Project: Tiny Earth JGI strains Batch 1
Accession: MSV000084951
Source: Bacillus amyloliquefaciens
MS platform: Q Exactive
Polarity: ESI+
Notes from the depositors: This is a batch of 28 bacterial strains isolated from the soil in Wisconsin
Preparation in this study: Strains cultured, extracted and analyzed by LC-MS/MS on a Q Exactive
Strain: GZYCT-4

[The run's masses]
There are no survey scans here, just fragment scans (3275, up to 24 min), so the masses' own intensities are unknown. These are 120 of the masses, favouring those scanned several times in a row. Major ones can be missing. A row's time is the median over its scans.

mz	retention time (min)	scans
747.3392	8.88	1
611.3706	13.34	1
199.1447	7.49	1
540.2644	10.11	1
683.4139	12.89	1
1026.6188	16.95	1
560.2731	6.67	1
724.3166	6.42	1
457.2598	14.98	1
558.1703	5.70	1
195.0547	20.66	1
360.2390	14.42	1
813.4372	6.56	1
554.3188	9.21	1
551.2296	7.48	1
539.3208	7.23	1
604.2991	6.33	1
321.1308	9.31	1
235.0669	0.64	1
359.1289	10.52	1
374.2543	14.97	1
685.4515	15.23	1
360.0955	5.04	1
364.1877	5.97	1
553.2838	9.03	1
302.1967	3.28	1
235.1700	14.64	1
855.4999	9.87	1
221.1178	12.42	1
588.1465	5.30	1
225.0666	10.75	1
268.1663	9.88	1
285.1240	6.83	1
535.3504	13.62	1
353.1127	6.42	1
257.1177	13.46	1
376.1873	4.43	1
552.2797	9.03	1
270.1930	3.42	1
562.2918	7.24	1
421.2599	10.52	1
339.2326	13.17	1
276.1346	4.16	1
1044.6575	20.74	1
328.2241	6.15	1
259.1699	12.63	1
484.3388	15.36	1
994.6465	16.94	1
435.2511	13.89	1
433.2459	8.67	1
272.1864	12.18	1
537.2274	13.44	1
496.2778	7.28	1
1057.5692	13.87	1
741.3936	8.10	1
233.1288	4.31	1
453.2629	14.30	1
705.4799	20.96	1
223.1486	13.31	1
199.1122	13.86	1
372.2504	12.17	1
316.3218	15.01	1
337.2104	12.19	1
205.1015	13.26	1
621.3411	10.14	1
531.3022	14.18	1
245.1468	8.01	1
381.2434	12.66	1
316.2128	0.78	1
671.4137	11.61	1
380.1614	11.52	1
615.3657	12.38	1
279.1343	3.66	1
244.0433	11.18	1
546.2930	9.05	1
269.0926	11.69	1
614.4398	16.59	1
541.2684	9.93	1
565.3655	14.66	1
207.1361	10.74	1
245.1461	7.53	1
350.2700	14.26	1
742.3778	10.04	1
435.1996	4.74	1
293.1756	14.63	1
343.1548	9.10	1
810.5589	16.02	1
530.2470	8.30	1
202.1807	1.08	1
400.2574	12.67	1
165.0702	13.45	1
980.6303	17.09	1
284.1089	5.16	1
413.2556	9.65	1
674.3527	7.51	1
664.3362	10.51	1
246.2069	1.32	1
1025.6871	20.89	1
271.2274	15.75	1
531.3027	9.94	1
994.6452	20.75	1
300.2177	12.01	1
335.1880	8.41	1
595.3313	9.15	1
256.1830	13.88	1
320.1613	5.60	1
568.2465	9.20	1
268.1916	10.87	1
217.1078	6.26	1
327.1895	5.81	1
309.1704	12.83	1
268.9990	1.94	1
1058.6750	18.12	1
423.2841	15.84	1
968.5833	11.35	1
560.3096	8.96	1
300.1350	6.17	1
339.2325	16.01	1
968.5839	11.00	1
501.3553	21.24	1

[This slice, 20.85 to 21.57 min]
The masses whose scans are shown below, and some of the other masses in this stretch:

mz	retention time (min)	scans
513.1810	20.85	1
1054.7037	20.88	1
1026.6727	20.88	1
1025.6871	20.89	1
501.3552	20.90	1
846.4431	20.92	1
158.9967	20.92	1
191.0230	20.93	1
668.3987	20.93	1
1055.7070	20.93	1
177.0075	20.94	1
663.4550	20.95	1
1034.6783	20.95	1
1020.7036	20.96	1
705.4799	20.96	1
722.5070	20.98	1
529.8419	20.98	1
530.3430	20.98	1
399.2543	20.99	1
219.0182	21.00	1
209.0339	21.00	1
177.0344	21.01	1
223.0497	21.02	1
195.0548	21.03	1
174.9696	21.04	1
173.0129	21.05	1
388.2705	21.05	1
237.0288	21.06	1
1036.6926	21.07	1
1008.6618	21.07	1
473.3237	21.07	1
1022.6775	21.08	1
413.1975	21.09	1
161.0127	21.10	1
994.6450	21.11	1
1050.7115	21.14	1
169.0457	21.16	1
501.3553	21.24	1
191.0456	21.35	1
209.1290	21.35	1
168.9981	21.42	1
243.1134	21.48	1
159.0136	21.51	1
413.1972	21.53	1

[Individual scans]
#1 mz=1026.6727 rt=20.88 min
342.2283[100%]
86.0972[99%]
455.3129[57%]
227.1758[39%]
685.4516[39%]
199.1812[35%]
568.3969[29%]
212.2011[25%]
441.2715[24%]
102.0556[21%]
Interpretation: Peaks explained: 568.3969 C30H54N3O7+, 455.3129 C24H43N2O6+, 342.2283 C18H32NO5+, 227.1758 C12H23N2O2+, 199.1812 C11H23N2O+, 86.0972 C5H12N+. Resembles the [M+H]+ spectrum of Surfactin A (CC(C)CCCCCCCC1CC(=O)NC(CCC(=O)O)C(=O)NC(CC(C)C)C(=O)NC(CC(C)C)C(=O)NC(C(C)C)C(=O)NC(CC(=O)O)C(=O)NC(CC(C)C)C(=O)NC(CC(C)C)C(=O)O1, m/z 1008.6591); the precursor differs by +H2O. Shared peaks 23, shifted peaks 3. Ion formula C51H92N7O14+. The formula is firmer than the structure.

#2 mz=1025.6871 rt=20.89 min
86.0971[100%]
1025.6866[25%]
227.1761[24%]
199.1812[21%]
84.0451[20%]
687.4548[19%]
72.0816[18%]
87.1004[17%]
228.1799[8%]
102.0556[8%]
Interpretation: Composition C51H93N8O13+; not identified further. This ion alone may not settle the call.

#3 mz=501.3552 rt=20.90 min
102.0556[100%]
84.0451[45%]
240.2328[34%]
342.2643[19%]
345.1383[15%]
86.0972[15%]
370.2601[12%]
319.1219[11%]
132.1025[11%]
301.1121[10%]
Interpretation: Assigned product ions: 342.2643 C19H36NO4+, 240.2328 C15H30NO+, 102.0556 C4H8NO2+, 84.0451 C4H6NO+. C26H49N2O7+; most likely C26H48N2O7 as [M+H]+. No structure assigned. Class: Carboxylic acids and derivatives.

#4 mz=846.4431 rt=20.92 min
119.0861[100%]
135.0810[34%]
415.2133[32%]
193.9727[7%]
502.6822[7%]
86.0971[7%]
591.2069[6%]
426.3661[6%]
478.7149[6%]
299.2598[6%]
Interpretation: By mass alone: 135.0810 C9H11O+, 119.0861 C9H11+, 86.0971 C5H12N+.

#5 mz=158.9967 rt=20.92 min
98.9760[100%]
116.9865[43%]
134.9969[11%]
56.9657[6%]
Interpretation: Reads as inorganic or metal-containing ion.

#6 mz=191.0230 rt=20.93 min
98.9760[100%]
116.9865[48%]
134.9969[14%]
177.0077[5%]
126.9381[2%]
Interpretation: Probably not a sample metabolite as such: calcium adduct ion, CaC5H11O5+.

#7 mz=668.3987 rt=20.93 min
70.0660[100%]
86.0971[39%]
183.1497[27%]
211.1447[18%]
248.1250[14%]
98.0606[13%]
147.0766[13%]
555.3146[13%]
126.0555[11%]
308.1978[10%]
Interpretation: Assigned ions: 211.1447 C11H19N2O2+, 183.1497 C10H19N2O+, 86.0971 C5H12N+, 70.0660 C4H8N+. Tentatively CCC(C)C(N)C(=O)N1CCCC1C(=O)N1CCCC1C(=O)NC(CC(C)C)C(=O)NC(C(=O)NC(CCC(N)=O)C(=O)O)C(C)O or a related isomer (C31H53N7O9, [M+H]+). Class: Polypeptides.
Ranked candidates for C31H53N7O9 [M+H]+: CCC(C)C(N)C(=O)N1CCCC1C(=O)N1CCCC1C(=O)NC(CC(C)C)C(=O)NC(C(=O)NC(CCC(N)=O)C(=O)O)C(C)O (0.20); something else (0.80)

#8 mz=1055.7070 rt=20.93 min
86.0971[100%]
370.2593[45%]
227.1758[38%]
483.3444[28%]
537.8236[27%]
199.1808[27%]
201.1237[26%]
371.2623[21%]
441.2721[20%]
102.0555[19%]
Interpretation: By mass alone: 102.0555 C4H8NO2+, 86.0971 C5H12N+.

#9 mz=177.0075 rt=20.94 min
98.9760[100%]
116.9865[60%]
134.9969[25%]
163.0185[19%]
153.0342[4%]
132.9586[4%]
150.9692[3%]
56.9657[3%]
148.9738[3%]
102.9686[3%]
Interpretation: Probably not a sample metabolite as such: calcium adduct ion, CaC4H9O5+.

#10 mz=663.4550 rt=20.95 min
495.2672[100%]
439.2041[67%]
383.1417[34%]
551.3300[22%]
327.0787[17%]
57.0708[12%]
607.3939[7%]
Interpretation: Likely Tris(2,4-di-tert-butylphenyl)phosphate, CC(C)(C)c1ccc(OP(=O)(Oc2ccc(C(C)(C)C)cc2C(C)(C)C)Oc2ccc(C(C)(C)C)cc2C(C)(C)C)c(C(C)(C)C)c1 or a close isomer (C42H63O4P, [M+H]+). Class: Organic phosphoric acids and derivatives.
Ranked candidates for C42H63O4P [M+H]+: Tris(2,4-di-tert-butylphenyl)phosphate, CC(C)(C)c1ccc(OP(=O)(Oc2ccc(C(C)(C)C)cc2C(C)(C)C)Oc2ccc(C(C)(C)C)cc2C(C)(C)C)c(C(C)(C)C)c1 (0.30); tris(3,5-ditert-butylphenyl) phosphate, CC(C)(C)c1cc(OP(=O)(Oc2cc(C(C)(C)C)cc(C(C)(C)C)c2)Oc2cc(C(C)(C)C)cc(C(C)(C)C)c2)cc(C(C)(C)C)c1 (0.05); tris[2-(2,4,4-trimethylpentan-2-yl)phenyl] phosphate, CC(C)(C)CC(C)(C)c1ccccc1OP(=O)(Oc1ccccc1C(C)(C)CC(C)(C)C)Oc1ccccc1C(C)(C)CC(C)(C)C (0.05); something else (0.60)

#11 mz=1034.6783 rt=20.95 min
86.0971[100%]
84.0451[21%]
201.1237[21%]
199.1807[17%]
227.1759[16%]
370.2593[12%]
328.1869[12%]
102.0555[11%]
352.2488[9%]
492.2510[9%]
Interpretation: Assigned ions: 201.1237 C9H17N2O3+, 199.1807 C11H23N2O+, 86.0971 C5H12N+, 84.0451 C4H6NO+. Level 3: related to the [M+H]+ ion of Surfactin B, CC(C)CCCCCCCCC1CC(=O)NC(CCC(=O)O)C(=O)NC(CC(C)C)C(=O)NC(CC(C)C)C(=O)NC(C(C)C)C(=O)NC(CC(=O)O)C(=O)NC(CC(C)C)C(=O)NC(CC(C)C)C(=O)O1, with +C (+12.0000 Da). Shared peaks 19, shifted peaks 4. Formula C53H91N7O13, [M+H]+. The scaffold is a hypothesis.

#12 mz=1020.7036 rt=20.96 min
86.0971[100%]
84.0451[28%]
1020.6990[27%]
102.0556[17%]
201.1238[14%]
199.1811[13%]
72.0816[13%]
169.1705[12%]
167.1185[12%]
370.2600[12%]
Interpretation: By mass alone: 169.1705 C10H21N2+, 102.0556 C4H8NO2+, 86.0971 C5H12N+, 84.0451 C4H6NO+, 72.0816 C4H10N+.

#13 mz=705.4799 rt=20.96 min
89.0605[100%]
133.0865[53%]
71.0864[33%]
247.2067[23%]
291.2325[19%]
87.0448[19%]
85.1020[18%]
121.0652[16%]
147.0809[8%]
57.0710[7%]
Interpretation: Fragment formulas: 247.2067 C17H27O+, 133.0865 C6H13O3+, 89.0605 C4H9O2+, 71.0864 C5H11+. Tentatively CCCCCCCCCc1ccc(OCCOCCOCCOCCOCCOCCOCCOCCOCCOCCOCCO)cc1 or a related isomer (C37H68O12, [M+H]+). Class: Phenol ethers.
Ranked candidates for C37H68O12 [M+H]+: CCCCCCCCCc1ccc(OCCOCCOCCOCCOCCOCCOCCOCCOCCOCCOCCO)cc1 (0.30); something else (0.70)

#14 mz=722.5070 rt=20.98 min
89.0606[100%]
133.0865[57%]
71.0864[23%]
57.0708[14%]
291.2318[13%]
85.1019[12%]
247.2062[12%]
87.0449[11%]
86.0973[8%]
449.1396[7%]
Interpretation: Comes out with scan 13, and together they fit one molecule, C37H68O12, as [M+H]+ there and [M+NH4]+ here. Assigned ions: 133.0865 C6H13O3+, 89.0606 C4H9O2+. Tentatively CCCCCCCCCc1ccc(OCCOCCOCCOCCOCCOCCOCCOCCOCCOCCOCCO)cc1 or a related isomer (C37H68O12, [M+NH4]+). Class: Phenol ethers.
Ranked candidates for C37H68O12 [M+NH4]+: CCCCCCCCCc1ccc(OCCOCCOCCOCCOCCOCCOCCOCCOCCOCCOCCO)cc1 (0.19); CCCCCCC(C)(C)c1ccc(OCCOCCOCCOCCOCCOCCOCCOCCOCCOCCOCCO)cc1 (0.11); CCC(C)CCC(CC)c1ccc(OCCOCCOCCOCCOCCOCCOCCOCCOCCOCCOCCO)cc1 (0.06); something else (0.64)

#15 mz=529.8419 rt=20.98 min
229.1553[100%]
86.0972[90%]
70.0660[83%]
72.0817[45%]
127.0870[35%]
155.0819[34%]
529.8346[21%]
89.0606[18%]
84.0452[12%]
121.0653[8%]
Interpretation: By mass alone: 155.0819 C7H11N2O2+, 127.0870 C6H11N2O+, 121.0653 C8H9O+, 86.0972 C5H12N+, 84.0452 C4H6NO+.

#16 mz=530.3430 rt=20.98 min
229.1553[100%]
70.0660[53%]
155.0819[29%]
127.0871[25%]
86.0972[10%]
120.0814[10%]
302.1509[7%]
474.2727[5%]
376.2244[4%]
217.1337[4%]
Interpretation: By mass alone: 155.0819 C7H11N2O2+, 127.0871 C6H11N2O+, 120.0814 C8H10N+, 86.0972 C5H12N+.

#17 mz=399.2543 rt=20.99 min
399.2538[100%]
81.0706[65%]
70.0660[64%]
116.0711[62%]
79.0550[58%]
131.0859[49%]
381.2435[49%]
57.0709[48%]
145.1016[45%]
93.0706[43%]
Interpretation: Neutral losses: H2O to 381.2435. By mass alone: 145.1016 C11H13+, 131.0859 C10H11+, 116.0711 C5H10NO2+, 81.0706 C6H9+, 79.0550 C6H7+.

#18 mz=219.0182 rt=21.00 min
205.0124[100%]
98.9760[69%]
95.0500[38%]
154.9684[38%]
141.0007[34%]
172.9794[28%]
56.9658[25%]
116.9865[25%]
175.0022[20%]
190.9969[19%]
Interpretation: Neutral losses: C6H10O5 to 56.9658.

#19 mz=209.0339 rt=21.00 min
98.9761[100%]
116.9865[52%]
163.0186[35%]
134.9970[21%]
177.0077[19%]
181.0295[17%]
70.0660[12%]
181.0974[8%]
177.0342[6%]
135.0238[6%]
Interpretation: Probably not a sample metabolite as such: calcium adduct ion, CaC6H12NO3Na+.

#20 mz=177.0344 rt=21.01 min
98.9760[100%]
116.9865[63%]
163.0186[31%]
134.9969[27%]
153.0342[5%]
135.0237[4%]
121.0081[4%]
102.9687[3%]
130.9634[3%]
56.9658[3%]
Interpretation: Probably not a sample metabolite as such: calcium adduct ion, CaC7H9N2O+.

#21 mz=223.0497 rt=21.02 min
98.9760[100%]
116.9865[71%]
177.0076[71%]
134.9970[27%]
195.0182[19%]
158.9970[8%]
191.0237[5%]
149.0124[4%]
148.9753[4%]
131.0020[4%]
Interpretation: Probably not a sample metabolite as such: calcium adduct ion, CaC6H15O6+.

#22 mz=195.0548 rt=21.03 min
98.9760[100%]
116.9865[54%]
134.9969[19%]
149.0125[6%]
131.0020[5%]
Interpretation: Probably not a sample metabolite as such: calcium adduct ion, CaC5H15O5+.

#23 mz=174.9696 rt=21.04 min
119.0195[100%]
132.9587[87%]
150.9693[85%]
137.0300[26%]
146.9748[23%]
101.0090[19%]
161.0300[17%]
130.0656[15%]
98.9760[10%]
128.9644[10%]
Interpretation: Probably not a sample metabolite as such: iron adduct ion, FeC4H7O4+.

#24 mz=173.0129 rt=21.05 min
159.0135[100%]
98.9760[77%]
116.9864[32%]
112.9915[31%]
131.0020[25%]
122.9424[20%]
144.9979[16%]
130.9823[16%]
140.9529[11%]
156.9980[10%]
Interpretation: Probably not a sample metabolite as such: calcium adduct ion, CaC5H9O4+.

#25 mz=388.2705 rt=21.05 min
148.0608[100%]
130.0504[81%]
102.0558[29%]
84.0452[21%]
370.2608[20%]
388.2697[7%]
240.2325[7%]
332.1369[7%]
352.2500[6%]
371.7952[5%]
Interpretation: Fragments: 148.0608 C5H10NO4+, 130.0504 C5H8NO3+, 102.0558 C4H8NO2+, 84.0452 C4H6NO+. C20H38NO6+; most likely C20H37NO6 as [M+H]+. No structure assigned. Class: Carboxylic acids and derivatives.

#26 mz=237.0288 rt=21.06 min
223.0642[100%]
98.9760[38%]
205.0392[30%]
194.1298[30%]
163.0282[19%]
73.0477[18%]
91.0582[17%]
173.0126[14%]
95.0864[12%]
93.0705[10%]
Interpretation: Reads as siloxane background ion.

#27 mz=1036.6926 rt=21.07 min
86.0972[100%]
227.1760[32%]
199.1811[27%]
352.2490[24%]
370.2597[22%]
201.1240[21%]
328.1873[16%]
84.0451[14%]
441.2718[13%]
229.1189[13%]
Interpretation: Peaks explained: 227.1760 C12H23N2O2+, 86.0972 C5H12N+. C53H94N7O13+; most likely C53H93N7O13 as [M+H]+. No structure assigned. Class: Peptidomimetics.

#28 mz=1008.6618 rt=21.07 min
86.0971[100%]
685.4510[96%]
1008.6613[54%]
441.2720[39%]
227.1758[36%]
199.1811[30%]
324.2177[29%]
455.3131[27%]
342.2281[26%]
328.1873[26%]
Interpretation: Fragments: 324.2177 C18H30NO4+, 227.1758 C12H23N2O2+, 199.1811 C11H23N2O+, 86.0971 C5H12N+. C51H90N7O13+; most likely C51H89N7O13 as [M+H]+. No structure assigned. Class: Peptidomimetics.

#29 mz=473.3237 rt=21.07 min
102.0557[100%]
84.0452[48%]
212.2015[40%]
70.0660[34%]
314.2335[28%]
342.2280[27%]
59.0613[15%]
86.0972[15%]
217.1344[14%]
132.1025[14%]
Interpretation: Fragments: 212.2015 C13H26NO+, 102.0557 C4H8NO2+, 84.0452 C4H6NO+. C24H45N2O7+; most likely C24H44N2O7 as [M+H]+. No structure assigned. Class: Carboxylic acids and derivatives.
Ranked candidates for C24H44N2O7 [M+H]+: CCCCCCCCCCC(O)CC(=O)NC(CCC(=O)O)C(=O)NC(CC(C)C)C(=O)O (in silico) (0.06); CCCCCCCCCCC(O)CC(=O)NC(CCC(=O)O)C(=O)NC(C(=O)O)C(C)CC (in silico) (0.04); something else (0.90)

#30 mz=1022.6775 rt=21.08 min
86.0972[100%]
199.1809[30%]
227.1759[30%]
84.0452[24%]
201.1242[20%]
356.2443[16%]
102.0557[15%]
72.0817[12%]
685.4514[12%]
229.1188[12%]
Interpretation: Assigned product ions: 227.1759 C12H23N2O2+, 199.1809 C11H23N2O+, 86.0972 C5H12N+. C52H92N7O13+; most likely C52H91N7O13 as [M+H]+. No structure assigned. Class: Peptidomimetics.

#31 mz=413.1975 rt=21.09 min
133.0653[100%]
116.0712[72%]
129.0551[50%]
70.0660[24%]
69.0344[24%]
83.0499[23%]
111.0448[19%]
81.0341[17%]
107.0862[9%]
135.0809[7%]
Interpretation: By mass alone: 129.0551 C6H9O3+, 116.0712 C5H10NO2+, 111.0448 C6H7O2+, 83.0499 C5H7O+, 81.0341 C5H5O+.

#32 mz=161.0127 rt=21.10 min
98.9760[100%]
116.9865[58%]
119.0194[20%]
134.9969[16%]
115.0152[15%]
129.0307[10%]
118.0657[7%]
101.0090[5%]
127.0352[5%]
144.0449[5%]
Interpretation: Probably not a sample metabolite as such: magnesium adduct ion, MgC4H9O3S+.

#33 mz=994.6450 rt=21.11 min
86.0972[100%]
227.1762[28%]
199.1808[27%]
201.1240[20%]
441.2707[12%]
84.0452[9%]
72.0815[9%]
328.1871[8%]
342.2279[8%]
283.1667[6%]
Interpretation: Assigned ions: 227.1762 C12H23N2O2+, 86.0972 C5H12N+. C50H88N7O13+; most likely C50H87N7O13 as [M+H]+. No structure assigned. Class: Peptidomimetics.
Ranked candidates for C50H87N7O13 [M+H]+: CCCCCCCCCC1CC(=O)NC(CCC(=O)O)C(=O)NC(CC(C)C)C(=O)NC(CC(C)C)C(=O)NC(C(C)C)C(=O)NC(CC(=O)O)C(=O)NC(CC(C)C)C(=O)NC(CC(C)C)C(=O)O1 (0.24); Lipopeptide NO, CC(C)CCCCCCC1CC(=O)NC(CCC(=O)O)C(=O)NC(CC(C)C)C(=O)NC(CC(C)C)C(=O)NC(C(C)C)C(=O)NC(CC(=O)O)C(=O)NC(CC(C)C)C(=O)NC(CC(C)C)C(=O)O1 (0.20); something else (0.56)

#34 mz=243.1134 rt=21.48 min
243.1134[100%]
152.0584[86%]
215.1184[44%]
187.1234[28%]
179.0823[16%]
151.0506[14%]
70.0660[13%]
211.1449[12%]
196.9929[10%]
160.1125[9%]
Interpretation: Fragments: 215.1184 C13H15N2O+, 187.1234 C12H15N2+, 179.0823 C9H11N2O2+, 160.1125 C11H14N+, 151.0506 C7H7N2O2+, 70.0660 C4H8N+. Composition C14H15N2O2+; not identified further.

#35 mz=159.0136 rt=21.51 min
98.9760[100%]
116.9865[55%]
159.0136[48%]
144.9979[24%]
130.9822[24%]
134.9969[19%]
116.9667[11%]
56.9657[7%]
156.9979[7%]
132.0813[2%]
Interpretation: Neutral losses: C2H4 to 130.9822, C3H6 to 116.9667.

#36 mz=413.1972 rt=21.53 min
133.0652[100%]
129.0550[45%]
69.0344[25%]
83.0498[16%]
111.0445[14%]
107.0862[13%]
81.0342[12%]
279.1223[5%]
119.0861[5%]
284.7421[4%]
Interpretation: Fragments: 133.0652 C9H9O+, 129.0550 C6H9O3+, 111.0445 C6H7O2+, 107.0862 C8H11+, 83.0498 C5H7O+, 69.0344 C4H5O+. Ion formula probably C24H29O6+.

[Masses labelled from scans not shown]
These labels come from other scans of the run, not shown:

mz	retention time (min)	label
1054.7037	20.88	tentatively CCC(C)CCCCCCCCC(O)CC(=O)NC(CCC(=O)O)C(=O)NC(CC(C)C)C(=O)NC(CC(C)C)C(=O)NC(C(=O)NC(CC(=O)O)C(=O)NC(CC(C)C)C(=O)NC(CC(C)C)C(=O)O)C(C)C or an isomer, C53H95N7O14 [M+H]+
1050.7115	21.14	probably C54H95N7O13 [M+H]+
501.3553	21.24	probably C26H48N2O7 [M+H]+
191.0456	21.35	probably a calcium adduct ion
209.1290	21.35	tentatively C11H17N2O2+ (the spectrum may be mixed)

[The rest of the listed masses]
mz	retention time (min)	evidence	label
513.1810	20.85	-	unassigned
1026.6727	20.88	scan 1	C51H92N7O14+
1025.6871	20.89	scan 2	probably C51H93N8O13+
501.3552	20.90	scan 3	probably C26H48N2O7 [M+H]+
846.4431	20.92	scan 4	unassigned
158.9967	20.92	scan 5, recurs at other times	probably an inorganic or metal-containing ion (perhaps background, or a peak's tail)
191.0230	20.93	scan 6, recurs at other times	probably a calcium adduct ion (perhaps background, or a peak's tail)
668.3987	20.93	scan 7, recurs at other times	tentatively CCC(C)C(N)C(=O)N1CCCC1C(=O)N1CCCC1C(=O)NC(CC(C)C)C(=O)NC(C(=O)NC(CCC(N)=O)C(=O)O)C(C)O or an isomer, C31H53N7O9 [M+H]+ (perhaps background, or a peak's tail)
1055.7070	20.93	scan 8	unassigned
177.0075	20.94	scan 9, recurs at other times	probably a calcium adduct ion (perhaps background, or a peak's tail)
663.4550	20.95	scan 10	likely Tris(2,4-di-tert-butylphenyl)phosphate or an isomer, C42H63O4P [M+H]+, usually a lab contaminant
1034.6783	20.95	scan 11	probably C53H91N7O13 [M+H]+
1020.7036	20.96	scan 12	unassigned
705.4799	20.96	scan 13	tentatively CCCCCCCCCc1ccc(OCCOCCOCCOCCOCCOCCOCCOCCOCCOCCOCCO)cc1 or an isomer, C37H68O12 [M+H]+, usually a lab contaminant
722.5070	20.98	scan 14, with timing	probably [M+NH4]+ of the molecule that gives 705.4799 (C37H68O12), usually a lab contaminant
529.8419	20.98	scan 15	unassigned
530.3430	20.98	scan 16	unassigned
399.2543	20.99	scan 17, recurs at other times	unassigned (perhaps background, or a peak's tail)
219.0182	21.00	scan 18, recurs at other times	unassigned (perhaps background, or a peak's tail)
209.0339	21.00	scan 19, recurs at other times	probably a calcium adduct ion (perhaps background, or a peak's tail)
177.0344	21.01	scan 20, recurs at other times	probably a calcium adduct ion (perhaps background, or a peak's tail)
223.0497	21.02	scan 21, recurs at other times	probably a calcium adduct ion (perhaps background, or a peak's tail)
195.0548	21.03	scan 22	probably a calcium adduct ion
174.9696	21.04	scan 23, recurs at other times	probably an iron adduct ion (perhaps background, or a peak's tail)
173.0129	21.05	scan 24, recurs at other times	probably a calcium adduct ion (perhaps background, or a peak's tail)
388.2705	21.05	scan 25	probably C20H37NO6 [M+H]+
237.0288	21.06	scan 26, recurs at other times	probably a siloxane background ion (perhaps background, or a peak's tail)
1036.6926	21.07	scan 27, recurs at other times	probably C53H93N7O13 [M+H]+ (perhaps background, or a peak's tail)
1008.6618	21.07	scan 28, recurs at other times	probably C51H89N7O13 [M+H]+ (perhaps background, or a peak's tail)
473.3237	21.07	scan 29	probably C24H44N2O7 [M+H]+
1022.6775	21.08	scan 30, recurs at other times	probably C52H91N7O13 [M+H]+ (perhaps background, or a peak's tail)
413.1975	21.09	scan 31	unassigned
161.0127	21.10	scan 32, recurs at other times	probably a magnesium adduct ion (perhaps background, or a peak's tail)
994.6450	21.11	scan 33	probably C50H87N7O13 [M+H]+
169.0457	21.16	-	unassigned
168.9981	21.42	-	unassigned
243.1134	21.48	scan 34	C14H15N2O2+
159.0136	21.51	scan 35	unassigned
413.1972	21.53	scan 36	tentatively C24H29O6+

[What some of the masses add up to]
- At 20.96 min, 2 masses probably come from one molecule, tentatively CCCCCCCCCc1ccc(OCCOCCOCCOCCOCCOCCOCCOCCOCCOCCOCCO)cc1 or an isomer (C37H68O12), usually a lab contaminant: 705.4799 [M+H]+ and 722.5070 [M+NH4]+.